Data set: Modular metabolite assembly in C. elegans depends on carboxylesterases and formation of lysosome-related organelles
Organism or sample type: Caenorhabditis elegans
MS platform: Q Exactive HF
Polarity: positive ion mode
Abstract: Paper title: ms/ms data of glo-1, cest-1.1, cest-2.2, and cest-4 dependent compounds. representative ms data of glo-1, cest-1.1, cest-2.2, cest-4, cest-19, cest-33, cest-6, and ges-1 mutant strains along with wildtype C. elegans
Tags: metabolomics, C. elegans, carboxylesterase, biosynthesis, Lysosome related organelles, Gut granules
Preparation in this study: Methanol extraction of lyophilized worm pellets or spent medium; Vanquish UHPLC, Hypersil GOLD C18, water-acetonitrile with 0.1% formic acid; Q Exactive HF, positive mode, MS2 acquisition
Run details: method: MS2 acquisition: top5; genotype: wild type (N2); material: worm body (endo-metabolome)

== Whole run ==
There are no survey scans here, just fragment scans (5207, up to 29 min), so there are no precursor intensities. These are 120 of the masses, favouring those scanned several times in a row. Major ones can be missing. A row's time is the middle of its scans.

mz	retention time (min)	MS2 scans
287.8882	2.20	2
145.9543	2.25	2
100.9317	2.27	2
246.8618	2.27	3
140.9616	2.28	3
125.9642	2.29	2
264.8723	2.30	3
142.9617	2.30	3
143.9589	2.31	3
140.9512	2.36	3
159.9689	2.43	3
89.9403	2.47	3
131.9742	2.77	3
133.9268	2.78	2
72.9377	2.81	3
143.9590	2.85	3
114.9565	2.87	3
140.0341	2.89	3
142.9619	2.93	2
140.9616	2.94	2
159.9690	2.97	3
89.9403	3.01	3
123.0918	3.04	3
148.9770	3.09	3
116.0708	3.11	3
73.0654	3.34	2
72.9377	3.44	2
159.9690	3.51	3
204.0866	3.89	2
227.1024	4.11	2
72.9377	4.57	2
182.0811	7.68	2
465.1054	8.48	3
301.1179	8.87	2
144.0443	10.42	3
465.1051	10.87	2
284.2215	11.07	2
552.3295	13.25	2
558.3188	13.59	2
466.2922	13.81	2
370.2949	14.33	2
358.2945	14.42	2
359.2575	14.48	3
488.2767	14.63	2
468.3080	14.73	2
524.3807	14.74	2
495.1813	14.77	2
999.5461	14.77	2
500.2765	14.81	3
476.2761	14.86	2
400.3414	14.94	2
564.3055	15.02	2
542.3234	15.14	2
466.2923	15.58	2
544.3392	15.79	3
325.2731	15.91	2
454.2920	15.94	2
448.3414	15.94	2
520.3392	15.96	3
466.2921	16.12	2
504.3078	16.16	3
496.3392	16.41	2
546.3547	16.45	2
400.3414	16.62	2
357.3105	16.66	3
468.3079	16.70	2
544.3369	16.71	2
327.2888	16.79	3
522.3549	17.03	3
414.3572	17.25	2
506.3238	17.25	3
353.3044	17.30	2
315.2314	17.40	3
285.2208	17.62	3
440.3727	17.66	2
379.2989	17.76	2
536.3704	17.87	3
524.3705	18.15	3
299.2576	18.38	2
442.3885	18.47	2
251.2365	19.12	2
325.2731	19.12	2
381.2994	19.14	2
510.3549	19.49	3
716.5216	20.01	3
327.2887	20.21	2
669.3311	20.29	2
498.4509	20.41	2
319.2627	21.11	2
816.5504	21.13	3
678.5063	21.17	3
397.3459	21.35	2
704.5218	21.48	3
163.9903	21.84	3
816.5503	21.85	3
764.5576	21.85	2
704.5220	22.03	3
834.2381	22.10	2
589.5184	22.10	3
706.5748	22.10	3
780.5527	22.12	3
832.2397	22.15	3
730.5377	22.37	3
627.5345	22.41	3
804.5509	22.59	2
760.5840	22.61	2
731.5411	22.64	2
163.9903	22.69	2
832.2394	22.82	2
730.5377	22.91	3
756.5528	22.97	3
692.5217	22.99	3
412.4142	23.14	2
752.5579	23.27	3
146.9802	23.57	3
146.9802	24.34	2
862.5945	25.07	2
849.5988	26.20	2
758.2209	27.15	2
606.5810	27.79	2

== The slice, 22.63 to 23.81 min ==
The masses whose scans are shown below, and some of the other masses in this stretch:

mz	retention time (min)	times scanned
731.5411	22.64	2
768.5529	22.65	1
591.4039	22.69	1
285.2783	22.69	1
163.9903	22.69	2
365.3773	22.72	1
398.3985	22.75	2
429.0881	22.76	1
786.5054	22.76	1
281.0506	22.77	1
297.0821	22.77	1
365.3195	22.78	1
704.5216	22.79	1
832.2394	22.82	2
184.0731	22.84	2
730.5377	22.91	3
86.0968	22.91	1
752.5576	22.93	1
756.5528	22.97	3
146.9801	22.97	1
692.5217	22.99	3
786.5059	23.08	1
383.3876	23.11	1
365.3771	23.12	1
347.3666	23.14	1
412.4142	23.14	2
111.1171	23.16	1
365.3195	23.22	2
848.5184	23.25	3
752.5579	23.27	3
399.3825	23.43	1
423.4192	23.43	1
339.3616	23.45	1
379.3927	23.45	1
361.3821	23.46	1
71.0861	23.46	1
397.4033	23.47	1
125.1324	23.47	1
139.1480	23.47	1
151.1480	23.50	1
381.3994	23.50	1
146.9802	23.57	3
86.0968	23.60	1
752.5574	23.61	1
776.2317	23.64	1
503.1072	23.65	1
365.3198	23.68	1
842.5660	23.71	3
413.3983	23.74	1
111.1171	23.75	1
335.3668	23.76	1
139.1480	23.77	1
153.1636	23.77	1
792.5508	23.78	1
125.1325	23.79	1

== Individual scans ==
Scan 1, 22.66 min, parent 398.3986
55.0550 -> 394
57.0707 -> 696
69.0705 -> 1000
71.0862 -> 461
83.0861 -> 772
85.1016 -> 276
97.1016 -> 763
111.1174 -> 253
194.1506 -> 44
Tentative composition C25H52NO2+.
Peak formulas, by exact mass: 111.1174 C8H15+; 97.1016 C7H13+; 85.1016 C6H13+; 83.0861 C6H11+; 71.0862 C5H11+; 69.0705 C5H9+; 57.0707 C4H9+; 55.0550 C4H7+

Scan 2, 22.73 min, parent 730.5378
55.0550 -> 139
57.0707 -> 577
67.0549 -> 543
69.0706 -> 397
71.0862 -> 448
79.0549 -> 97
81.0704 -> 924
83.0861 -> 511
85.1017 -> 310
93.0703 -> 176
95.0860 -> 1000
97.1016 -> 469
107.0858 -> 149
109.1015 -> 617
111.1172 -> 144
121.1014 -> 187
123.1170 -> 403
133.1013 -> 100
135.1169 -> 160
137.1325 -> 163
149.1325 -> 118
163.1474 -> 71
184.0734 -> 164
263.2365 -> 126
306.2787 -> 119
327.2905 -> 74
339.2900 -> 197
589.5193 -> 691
The ion is C40H77NO8P+. Class: Glycerophospholipids.
Peak formulas, by exact mass: 589.5193 C38H69O4+; 339.2900 C21H39O3+; 327.2905 C20H39O3+; 184.0734 C5H15NO4P+; 149.1325 C11H17+; 137.1325 C10H17+; 135.1169 C10H15+; 133.1013 C10H13+; 123.1170 C9H15+; 121.1014 C9H13+; 111.1172 C8H15+; 109.1015 C8H13+; 107.0858 C8H11+; 97.1016 C7H13+; 95.0860 C7H11+; 93.0703 C7H9+; 85.1017 C6H13+; 83.0861 C6H11+; 81.0704 C6H9+; 79.0549 C6H7+; 71.0862 C5H11+; 69.0706 C5H9+; 67.0549 C5H7+; 57.0707 C4H9+; 55.0550 C4H7+

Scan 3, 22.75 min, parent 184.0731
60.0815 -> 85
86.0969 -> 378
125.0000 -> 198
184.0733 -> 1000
The ion is C5H15NO4P+. Possibly formed in the source.
Peak formulas, by exact mass: 184.0733 C5H15NO4P+ (precursor); 125.0000 C2H6O4P+ (loss of C3H9N); 86.0969 C5H12N+ (loss of H3PO4); 60.0815 C3H10N+

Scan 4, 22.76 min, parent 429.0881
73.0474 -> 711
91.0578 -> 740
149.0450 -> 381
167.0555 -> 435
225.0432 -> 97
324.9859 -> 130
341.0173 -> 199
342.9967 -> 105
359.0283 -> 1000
Reads as siloxane background ion.

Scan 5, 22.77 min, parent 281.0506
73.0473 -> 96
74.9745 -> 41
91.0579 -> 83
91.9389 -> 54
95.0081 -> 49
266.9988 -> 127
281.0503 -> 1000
Reads as siloxane background ion.

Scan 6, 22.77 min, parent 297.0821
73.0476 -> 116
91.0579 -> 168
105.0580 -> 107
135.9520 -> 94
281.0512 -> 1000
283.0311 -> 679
Reads as siloxane background ion.

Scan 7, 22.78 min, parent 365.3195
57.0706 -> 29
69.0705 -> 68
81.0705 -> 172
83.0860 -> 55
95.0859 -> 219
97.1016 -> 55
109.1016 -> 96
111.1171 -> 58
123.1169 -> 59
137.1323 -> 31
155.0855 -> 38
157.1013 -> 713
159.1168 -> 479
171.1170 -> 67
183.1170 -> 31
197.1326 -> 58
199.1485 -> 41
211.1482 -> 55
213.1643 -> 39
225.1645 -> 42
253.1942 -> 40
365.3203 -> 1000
Tentative composition C27H41+.
Peak formulas, by exact mass: 365.3203 C27H41+ (precursor); 225.1645 C17H21+; 213.1643 C16H21+; 211.1482 C16H19+; 199.1485 C15H19+; 197.1326 C15H17+; 183.1170 C14H15+; 171.1170 C13H15+; 159.1168 C12H15+; 157.1013 C12H13+; 155.0855 C12H11+; 137.1323 C10H17+; 123.1169 C9H15+; 111.1171 C8H15+; 109.1016 C8H13+; 97.1016 C7H13+; 95.0859 C7H11+; 83.0860 C6H11+; 81.0705 C6H9+; 69.0705 C5H9+; 57.0706 C4H9+

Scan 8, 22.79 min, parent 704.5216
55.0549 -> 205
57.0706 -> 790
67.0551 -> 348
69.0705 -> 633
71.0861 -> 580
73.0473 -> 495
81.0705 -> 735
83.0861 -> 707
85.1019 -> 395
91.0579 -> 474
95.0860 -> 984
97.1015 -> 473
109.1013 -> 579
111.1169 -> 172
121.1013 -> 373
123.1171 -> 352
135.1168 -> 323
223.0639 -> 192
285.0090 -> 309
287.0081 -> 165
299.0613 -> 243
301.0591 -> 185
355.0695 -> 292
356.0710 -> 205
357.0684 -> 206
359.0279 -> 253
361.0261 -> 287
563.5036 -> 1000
The ion is C38H75NO8P+. Class: Glycerophospholipids.
Peak formulas, by exact mass: 563.5036 C36H67O4+; 135.1168 C10H15+; 123.1171 C9H15+; 121.1013 C9H13+; 111.1169 C8H15+; 109.1013 C8H13+; 97.1015 C7H13+; 95.0860 C7H11+; 85.1019 C6H13+; 83.0861 C6H11+; 81.0705 C6H9+; 71.0861 C5H11+; 69.0705 C5H9+; 67.0551 C5H7+; 57.0706 C4H9+; 55.0549 C4H7+

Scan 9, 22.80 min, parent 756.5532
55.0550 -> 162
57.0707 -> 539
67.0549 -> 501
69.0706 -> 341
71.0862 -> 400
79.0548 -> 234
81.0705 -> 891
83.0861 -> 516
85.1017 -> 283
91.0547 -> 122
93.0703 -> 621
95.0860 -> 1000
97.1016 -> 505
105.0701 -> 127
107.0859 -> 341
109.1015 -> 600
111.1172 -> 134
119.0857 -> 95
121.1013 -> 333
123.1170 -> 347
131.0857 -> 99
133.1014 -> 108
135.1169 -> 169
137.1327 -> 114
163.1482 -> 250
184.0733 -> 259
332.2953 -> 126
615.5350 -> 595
The ion is C42H79NO8P+.
Peak formulas, by exact mass: 615.5350 C40H71O4+; 332.2953 C22H38NO+; 184.0733 C5H15NO4P+; 163.1482 C12H19+; 137.1327 C10H17+; 135.1169 C10H15+; 133.1014 C10H13+; 131.0857 C10H11+; 123.1170 C9H15+; 121.1013 C9H13+; 119.0857 C9H11+; 111.1172 C8H15+; 109.1015 C8H13+; 107.0859 C8H11+; 105.0701 C8H9+; 97.1016 C7H13+; 95.0860 C7H11+; 93.0703 C7H9+; 91.0547 C7H7+; 85.1017 C6H13+; 83.0861 C6H11+; 81.0705 C6H9+; 79.0548 C6H7+; 71.0862 C5H11+; 69.0706 C5H9+; 67.0549 C5H7+; 57.0707 C4H9+; 55.0550 C4H7+

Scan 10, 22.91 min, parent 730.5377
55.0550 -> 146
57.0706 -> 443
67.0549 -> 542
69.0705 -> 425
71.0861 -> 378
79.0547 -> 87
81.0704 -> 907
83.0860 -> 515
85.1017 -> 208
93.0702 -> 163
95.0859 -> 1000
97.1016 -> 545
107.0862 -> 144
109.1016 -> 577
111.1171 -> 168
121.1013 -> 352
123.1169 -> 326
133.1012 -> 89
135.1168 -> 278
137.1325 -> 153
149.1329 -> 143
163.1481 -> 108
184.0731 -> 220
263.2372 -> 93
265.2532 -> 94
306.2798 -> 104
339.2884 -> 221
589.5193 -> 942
The ion is C40H77NO8P+. Class: Glycerophospholipids.
Peak formulas, by exact mass: 589.5193 C38H69O4+; 306.2798 C20H36NO+; 265.2532 C18H33O+; 263.2372 C18H31O+; 184.0731 C5H15NO4P+; 163.1481 C12H19+; 149.1329 C11H17+; 137.1325 C10H17+; 135.1168 C10H15+; 133.1012 C10H13+; 123.1169 C9H15+; 121.1013 C9H13+; 111.1171 C8H15+; 109.1016 C8H13+; 107.0862 C8H11+; 97.1016 C7H13+; 95.0859 C7H11+; 93.0702 C7H9+; 85.1017 C6H13+; 83.0860 C6H11+; 81.0704 C6H9+; 79.0547 C6H7+; 71.0861 C5H11+; 69.0705 C5H9+; 67.0549 C5H7+; 57.0706 C4H9+; 55.0550 C4H7+

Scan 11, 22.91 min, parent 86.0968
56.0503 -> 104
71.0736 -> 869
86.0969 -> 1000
Tentative composition C5H12N+.
Possible structures (probability): n,n,n-trimethylethenaminium, C=C[N+](C)(C)C as [M]+: 0.17; diethyl(methanidylidene)azanium, [CH-]=[N+](CC)CC as [M+H]+: 0.07; N-ethenyl-N-methylethanamine, C=CN(C)CC as [M+H]+: 0.03; other: 0.73
Peak formulas, by exact mass: 86.0969 C5H12N+ (precursor); 56.0503 C3H6N+ (loss of C2H6)

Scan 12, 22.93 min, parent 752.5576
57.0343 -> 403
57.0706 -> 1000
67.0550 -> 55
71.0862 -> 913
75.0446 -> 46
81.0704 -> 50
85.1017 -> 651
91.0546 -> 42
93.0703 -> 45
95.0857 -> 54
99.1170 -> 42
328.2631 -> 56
The ion is C43H79NO7P+. Class: Glycerophospholipids.
Peak formulas, by exact mass: 99.1170 C7H15+; 95.0857 C7H11+; 93.0703 C7H9+; 91.0546 C7H7+; 85.1017 C6H13+; 81.0704 C6H9+; 75.0446 C3H7O2+; 71.0862 C5H11+; 67.0550 C5H7+; 57.0706 C4H9+; 57.0343 C3H5O+

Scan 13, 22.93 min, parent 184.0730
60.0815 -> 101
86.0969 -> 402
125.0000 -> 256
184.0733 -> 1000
The ion is C5H15NO4P+. Possibly formed in the source.
Peak formulas, by exact mass: 184.0733 C5H15NO4P+ (precursor); 125.0000 C2H6O4P+ (loss of C3H9N); 86.0969 C5H12N+ (loss of H3PO4); 60.0815 C3H10N+

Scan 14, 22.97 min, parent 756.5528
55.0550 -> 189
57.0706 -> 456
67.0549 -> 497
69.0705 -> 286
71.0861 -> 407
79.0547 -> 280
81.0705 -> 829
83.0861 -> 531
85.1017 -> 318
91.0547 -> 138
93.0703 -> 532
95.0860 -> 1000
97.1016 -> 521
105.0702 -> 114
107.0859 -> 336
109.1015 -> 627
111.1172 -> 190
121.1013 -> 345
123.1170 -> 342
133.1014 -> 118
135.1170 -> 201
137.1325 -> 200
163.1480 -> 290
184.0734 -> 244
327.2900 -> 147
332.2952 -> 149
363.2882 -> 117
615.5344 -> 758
The ion is C42H79NO8P+.
Peak formulas, by exact mass: 332.2952 C22H38NO+; 327.2900 C20H39O3+; 184.0734 C5H15NO4P+; 163.1480 C12H19+; 137.1325 C10H17+; 135.1170 C10H15+; 133.1014 C10H13+; 123.1170 C9H15+; 121.1013 C9H13+; 111.1172 C8H15+; 109.1015 C8H13+; 107.0859 C8H11+; 105.0702 C8H9+; 97.1016 C7H13+; 95.0860 C7H11+; 93.0703 C7H9+; 91.0547 C7H7+; 85.1017 C6H13+; 83.0861 C6H11+; 81.0705 C6H9+; 79.0547 C6H7+; 71.0861 C5H11+; 69.0705 C5H9+; 67.0549 C5H7+; 57.0706 C4H9+; 55.0550 C4H7+

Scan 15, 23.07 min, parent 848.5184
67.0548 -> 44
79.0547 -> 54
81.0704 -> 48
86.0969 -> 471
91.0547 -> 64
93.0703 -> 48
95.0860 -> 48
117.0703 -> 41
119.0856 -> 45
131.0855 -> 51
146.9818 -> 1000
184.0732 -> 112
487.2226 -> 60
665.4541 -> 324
Ion C48H76NNaO8P+, likely [M+Na]+ of C48H76NO8P; structure open. Class: Glycerophospholipids.
Peak formulas, by exact mass: 487.2226 C25H37NaO6P+; 146.9818 C2H5NaO4P+; 131.0855 C10H11+; 119.0856 C9H11+; 117.0703 C9H9+; 95.0860 C7H11+; 93.0703 C7H9+; 91.0547 C7H7+; 86.0969 C5H12N+; 81.0704 C6H9+; 79.0547 C6H7+; 67.0548 C5H7+

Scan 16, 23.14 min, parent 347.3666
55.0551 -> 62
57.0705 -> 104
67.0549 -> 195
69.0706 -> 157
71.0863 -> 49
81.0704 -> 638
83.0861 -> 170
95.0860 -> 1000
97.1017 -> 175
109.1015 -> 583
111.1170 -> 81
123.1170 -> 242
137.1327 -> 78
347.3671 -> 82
Tentative composition C25H47+.
Peak formulas, by exact mass: 347.3671 C25H47+ (precursor); 137.1327 C10H17+; 123.1170 C9H15+; 111.1170 C8H15+; 109.1015 C8H13+; 97.1017 C7H13+; 95.0860 C7H11+; 83.0861 C6H11+; 81.0704 C6H9+; 71.0863 C5H11+; 69.0706 C5H9+; 67.0549 C5H7+; 57.0705 C4H9+; 55.0551 C4H7+

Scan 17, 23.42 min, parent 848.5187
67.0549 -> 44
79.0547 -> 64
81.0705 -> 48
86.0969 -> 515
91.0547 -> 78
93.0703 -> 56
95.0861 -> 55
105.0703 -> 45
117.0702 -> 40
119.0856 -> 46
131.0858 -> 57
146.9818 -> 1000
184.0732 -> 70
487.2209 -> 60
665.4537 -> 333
Ion C48H76NNaO8P+, likely [M+Na]+ of C48H76NO8P; structure open. Class: Glycerophospholipids.
Peak formulas, by exact mass: 665.4537 C36H67NaO7P+; 146.9818 C2H5NaO4P+; 131.0858 C10H11+; 119.0856 C9H11+; 117.0702 C9H9+; 105.0703 C8H9+; 95.0861 C7H11+; 93.0703 C7H9+; 91.0547 C7H7+; 86.0969 C5H12N+; 81.0705 C6H9+; 79.0547 C6H7+; 67.0549 C5H7+

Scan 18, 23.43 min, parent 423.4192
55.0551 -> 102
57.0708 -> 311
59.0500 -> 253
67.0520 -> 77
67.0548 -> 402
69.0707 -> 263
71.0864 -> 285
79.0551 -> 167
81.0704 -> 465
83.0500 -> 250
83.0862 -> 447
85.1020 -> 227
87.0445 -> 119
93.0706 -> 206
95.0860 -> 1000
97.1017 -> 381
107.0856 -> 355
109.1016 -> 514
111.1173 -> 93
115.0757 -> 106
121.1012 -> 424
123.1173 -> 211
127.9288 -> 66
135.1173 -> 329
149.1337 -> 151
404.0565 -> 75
Ion C28H55O2+, likely [M+H]+ of C28H54O2; structure open.
Peak formulas, by exact mass: 149.1337 C11H17+; 135.1173 C10H15+; 123.1173 C9H15+; 121.1012 C9H13+; 115.0757 C6H11O2+; 111.1173 C8H15+; 109.1016 C8H13+; 107.0856 C8H11+; 97.1017 C7H13+; 95.0860 C7H11+; 93.0706 C7H9+; 87.0445 C4H7O2+; 85.1020 C6H13+; 83.0862 C6H11+; 83.0500 C5H7O+; 81.0704 C6H9+; 79.0551 C6H7+; 71.0864 C5H11+; 69.0707 C5H9+; 67.0548 C5H7+; 59.0500 C3H7O+; 57.0708 C4H9+; 55.0551 C4H7+

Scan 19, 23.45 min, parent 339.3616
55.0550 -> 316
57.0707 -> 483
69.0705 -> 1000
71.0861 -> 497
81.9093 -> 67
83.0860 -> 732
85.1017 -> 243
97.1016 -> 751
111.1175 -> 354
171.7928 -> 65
A weak lead: FOH 23:1, C23H46O, [M+H]+.
Peak formulas, by exact mass: 111.1175 C8H15+; 97.1016 C7H13+; 85.1017 C6H13+; 83.0860 C6H11+; 71.0861 C5H11+; 69.0705 C5H9+; 57.0707 C4H9+; 55.0550 C4H7+

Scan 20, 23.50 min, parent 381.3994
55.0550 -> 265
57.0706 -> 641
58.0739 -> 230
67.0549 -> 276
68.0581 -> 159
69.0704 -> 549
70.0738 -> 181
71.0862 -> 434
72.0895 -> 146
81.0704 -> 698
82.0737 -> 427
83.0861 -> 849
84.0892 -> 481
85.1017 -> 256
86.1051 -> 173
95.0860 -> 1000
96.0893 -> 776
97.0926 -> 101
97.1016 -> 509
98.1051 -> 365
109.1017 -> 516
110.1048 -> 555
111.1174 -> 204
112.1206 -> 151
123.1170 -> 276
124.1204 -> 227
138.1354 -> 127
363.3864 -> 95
By mass alone: 123.1170 C9H15+, 111.1174 C8H15+, 109.1017 C8H13+, 97.1016 C7H13+, 95.0860 C7H11+, 85.1017 C6H13+, 83.0861 C6H11+, 81.0704 C6H9+, 71.0862 C5H11+, 69.0704 C5H9+, 67.0549 C5H7+, 57.0706 C4H9+. No formula scored well. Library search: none.

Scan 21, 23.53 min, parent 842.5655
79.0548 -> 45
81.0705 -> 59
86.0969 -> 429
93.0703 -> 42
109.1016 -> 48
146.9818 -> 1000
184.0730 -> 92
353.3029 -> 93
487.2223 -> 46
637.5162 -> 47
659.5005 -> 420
Ion C47H82NNaO8P+, likely [M+Na]+ of C47H82NO8P; structure open. Class: Glycerophospholipids.
Peak formulas, by exact mass: 659.5005 C35H73NaO7P+; 487.2223 C25H37NaO6P+; 353.3029 C20H42NaO3+; 146.9818 C2H5NaO4P+; 109.1016 C8H13+; 93.0703 C7H9+; 86.0969 C5H12N+; 81.0705 C6H9+; 79.0548 C6H7+

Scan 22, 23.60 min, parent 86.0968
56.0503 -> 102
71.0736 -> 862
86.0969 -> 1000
Tentative composition C5H12N+.
Possible structures (probability): n,n,n-trimethylethenaminium, C=C[N+](C)(C)C as [M]+: 0.17; diethyl(methanidylidene)azanium, [CH-]=[N+](CC)CC as [M+H]+: 0.07; N-ethenyl-N-methylethanamine, C=CN(C)CC as [M+H]+: 0.03; other: 0.73
Peak formulas, by exact mass: 86.0969 C5H12N+ (precursor); 56.0503 C3H6N+ (loss of C2H6)

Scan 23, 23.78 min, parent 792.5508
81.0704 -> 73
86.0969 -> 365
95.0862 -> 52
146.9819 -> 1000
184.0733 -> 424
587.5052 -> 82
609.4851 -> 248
Tentative composition C45H79NO8P+.

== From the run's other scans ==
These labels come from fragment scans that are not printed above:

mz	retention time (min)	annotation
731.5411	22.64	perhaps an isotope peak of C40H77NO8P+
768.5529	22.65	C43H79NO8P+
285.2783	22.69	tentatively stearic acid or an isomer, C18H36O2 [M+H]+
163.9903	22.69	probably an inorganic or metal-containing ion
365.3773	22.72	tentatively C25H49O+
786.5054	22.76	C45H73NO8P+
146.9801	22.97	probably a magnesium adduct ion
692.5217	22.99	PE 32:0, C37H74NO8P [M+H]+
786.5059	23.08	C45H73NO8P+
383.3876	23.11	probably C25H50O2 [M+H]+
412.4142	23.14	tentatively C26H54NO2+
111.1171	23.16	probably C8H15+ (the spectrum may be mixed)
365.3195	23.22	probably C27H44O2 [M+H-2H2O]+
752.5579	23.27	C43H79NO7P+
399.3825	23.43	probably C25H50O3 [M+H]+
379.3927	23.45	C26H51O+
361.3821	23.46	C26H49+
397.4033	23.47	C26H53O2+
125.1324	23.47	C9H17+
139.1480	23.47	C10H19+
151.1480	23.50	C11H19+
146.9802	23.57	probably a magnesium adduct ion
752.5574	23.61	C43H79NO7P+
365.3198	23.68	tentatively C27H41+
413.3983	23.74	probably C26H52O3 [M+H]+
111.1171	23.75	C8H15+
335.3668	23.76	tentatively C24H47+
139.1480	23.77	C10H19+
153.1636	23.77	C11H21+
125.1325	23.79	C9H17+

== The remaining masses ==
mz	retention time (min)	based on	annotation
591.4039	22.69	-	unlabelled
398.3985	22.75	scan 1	tentatively C25H52NO2+
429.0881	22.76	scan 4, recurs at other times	probably a siloxane background ion (perhaps background, or a peak's tail)
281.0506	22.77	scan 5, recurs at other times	probably a siloxane background ion (perhaps background, or a peak's tail)
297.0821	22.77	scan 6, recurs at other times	probably a siloxane background ion (perhaps background, or a peak's tail)
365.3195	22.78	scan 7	tentatively C27H41+
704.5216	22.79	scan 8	C38H75NO8P+
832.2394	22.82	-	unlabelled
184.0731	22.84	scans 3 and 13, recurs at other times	C5H15NO4P+ (perhaps background, or a peak's tail)
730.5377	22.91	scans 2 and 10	C40H77NO8P+
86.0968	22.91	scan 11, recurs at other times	tentatively C5H12N+ (perhaps background, or a peak's tail)
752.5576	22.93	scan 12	C43H79NO7P+
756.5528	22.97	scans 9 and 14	C42H79NO8P+
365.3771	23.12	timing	probably [M+H-H2O]+ of the molecule that gives 383.3876 (C25H50O2)
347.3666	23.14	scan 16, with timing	probably [M+H-2H2O]+ of the molecule that gives 383.3876 (C25H50O2)
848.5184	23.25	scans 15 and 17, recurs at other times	probably C48H76NO8P [M+Na]+ (perhaps background, or a peak's tail)
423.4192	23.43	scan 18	probably C28H54O2 [M+H]+
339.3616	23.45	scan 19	tentatively FOH 23:1, C23H46O [M+H]+
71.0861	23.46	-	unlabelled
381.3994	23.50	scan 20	unlabelled
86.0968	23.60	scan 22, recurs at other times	tentatively C5H12N+ (perhaps background, or a peak's tail)
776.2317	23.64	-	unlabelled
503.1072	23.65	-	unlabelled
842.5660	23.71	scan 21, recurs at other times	probably C47H82NO8P [M+Na]+ (perhaps background, or a peak's tail)
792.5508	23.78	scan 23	tentatively C45H79NO8P+

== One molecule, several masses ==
- At 23.11 min, 3 masses probably come from one molecule, C25H50O2: 383.3876 [M+H]+, 365.3771 [M+H-H2O]+ and 347.3666 [M+H-2H2O]+.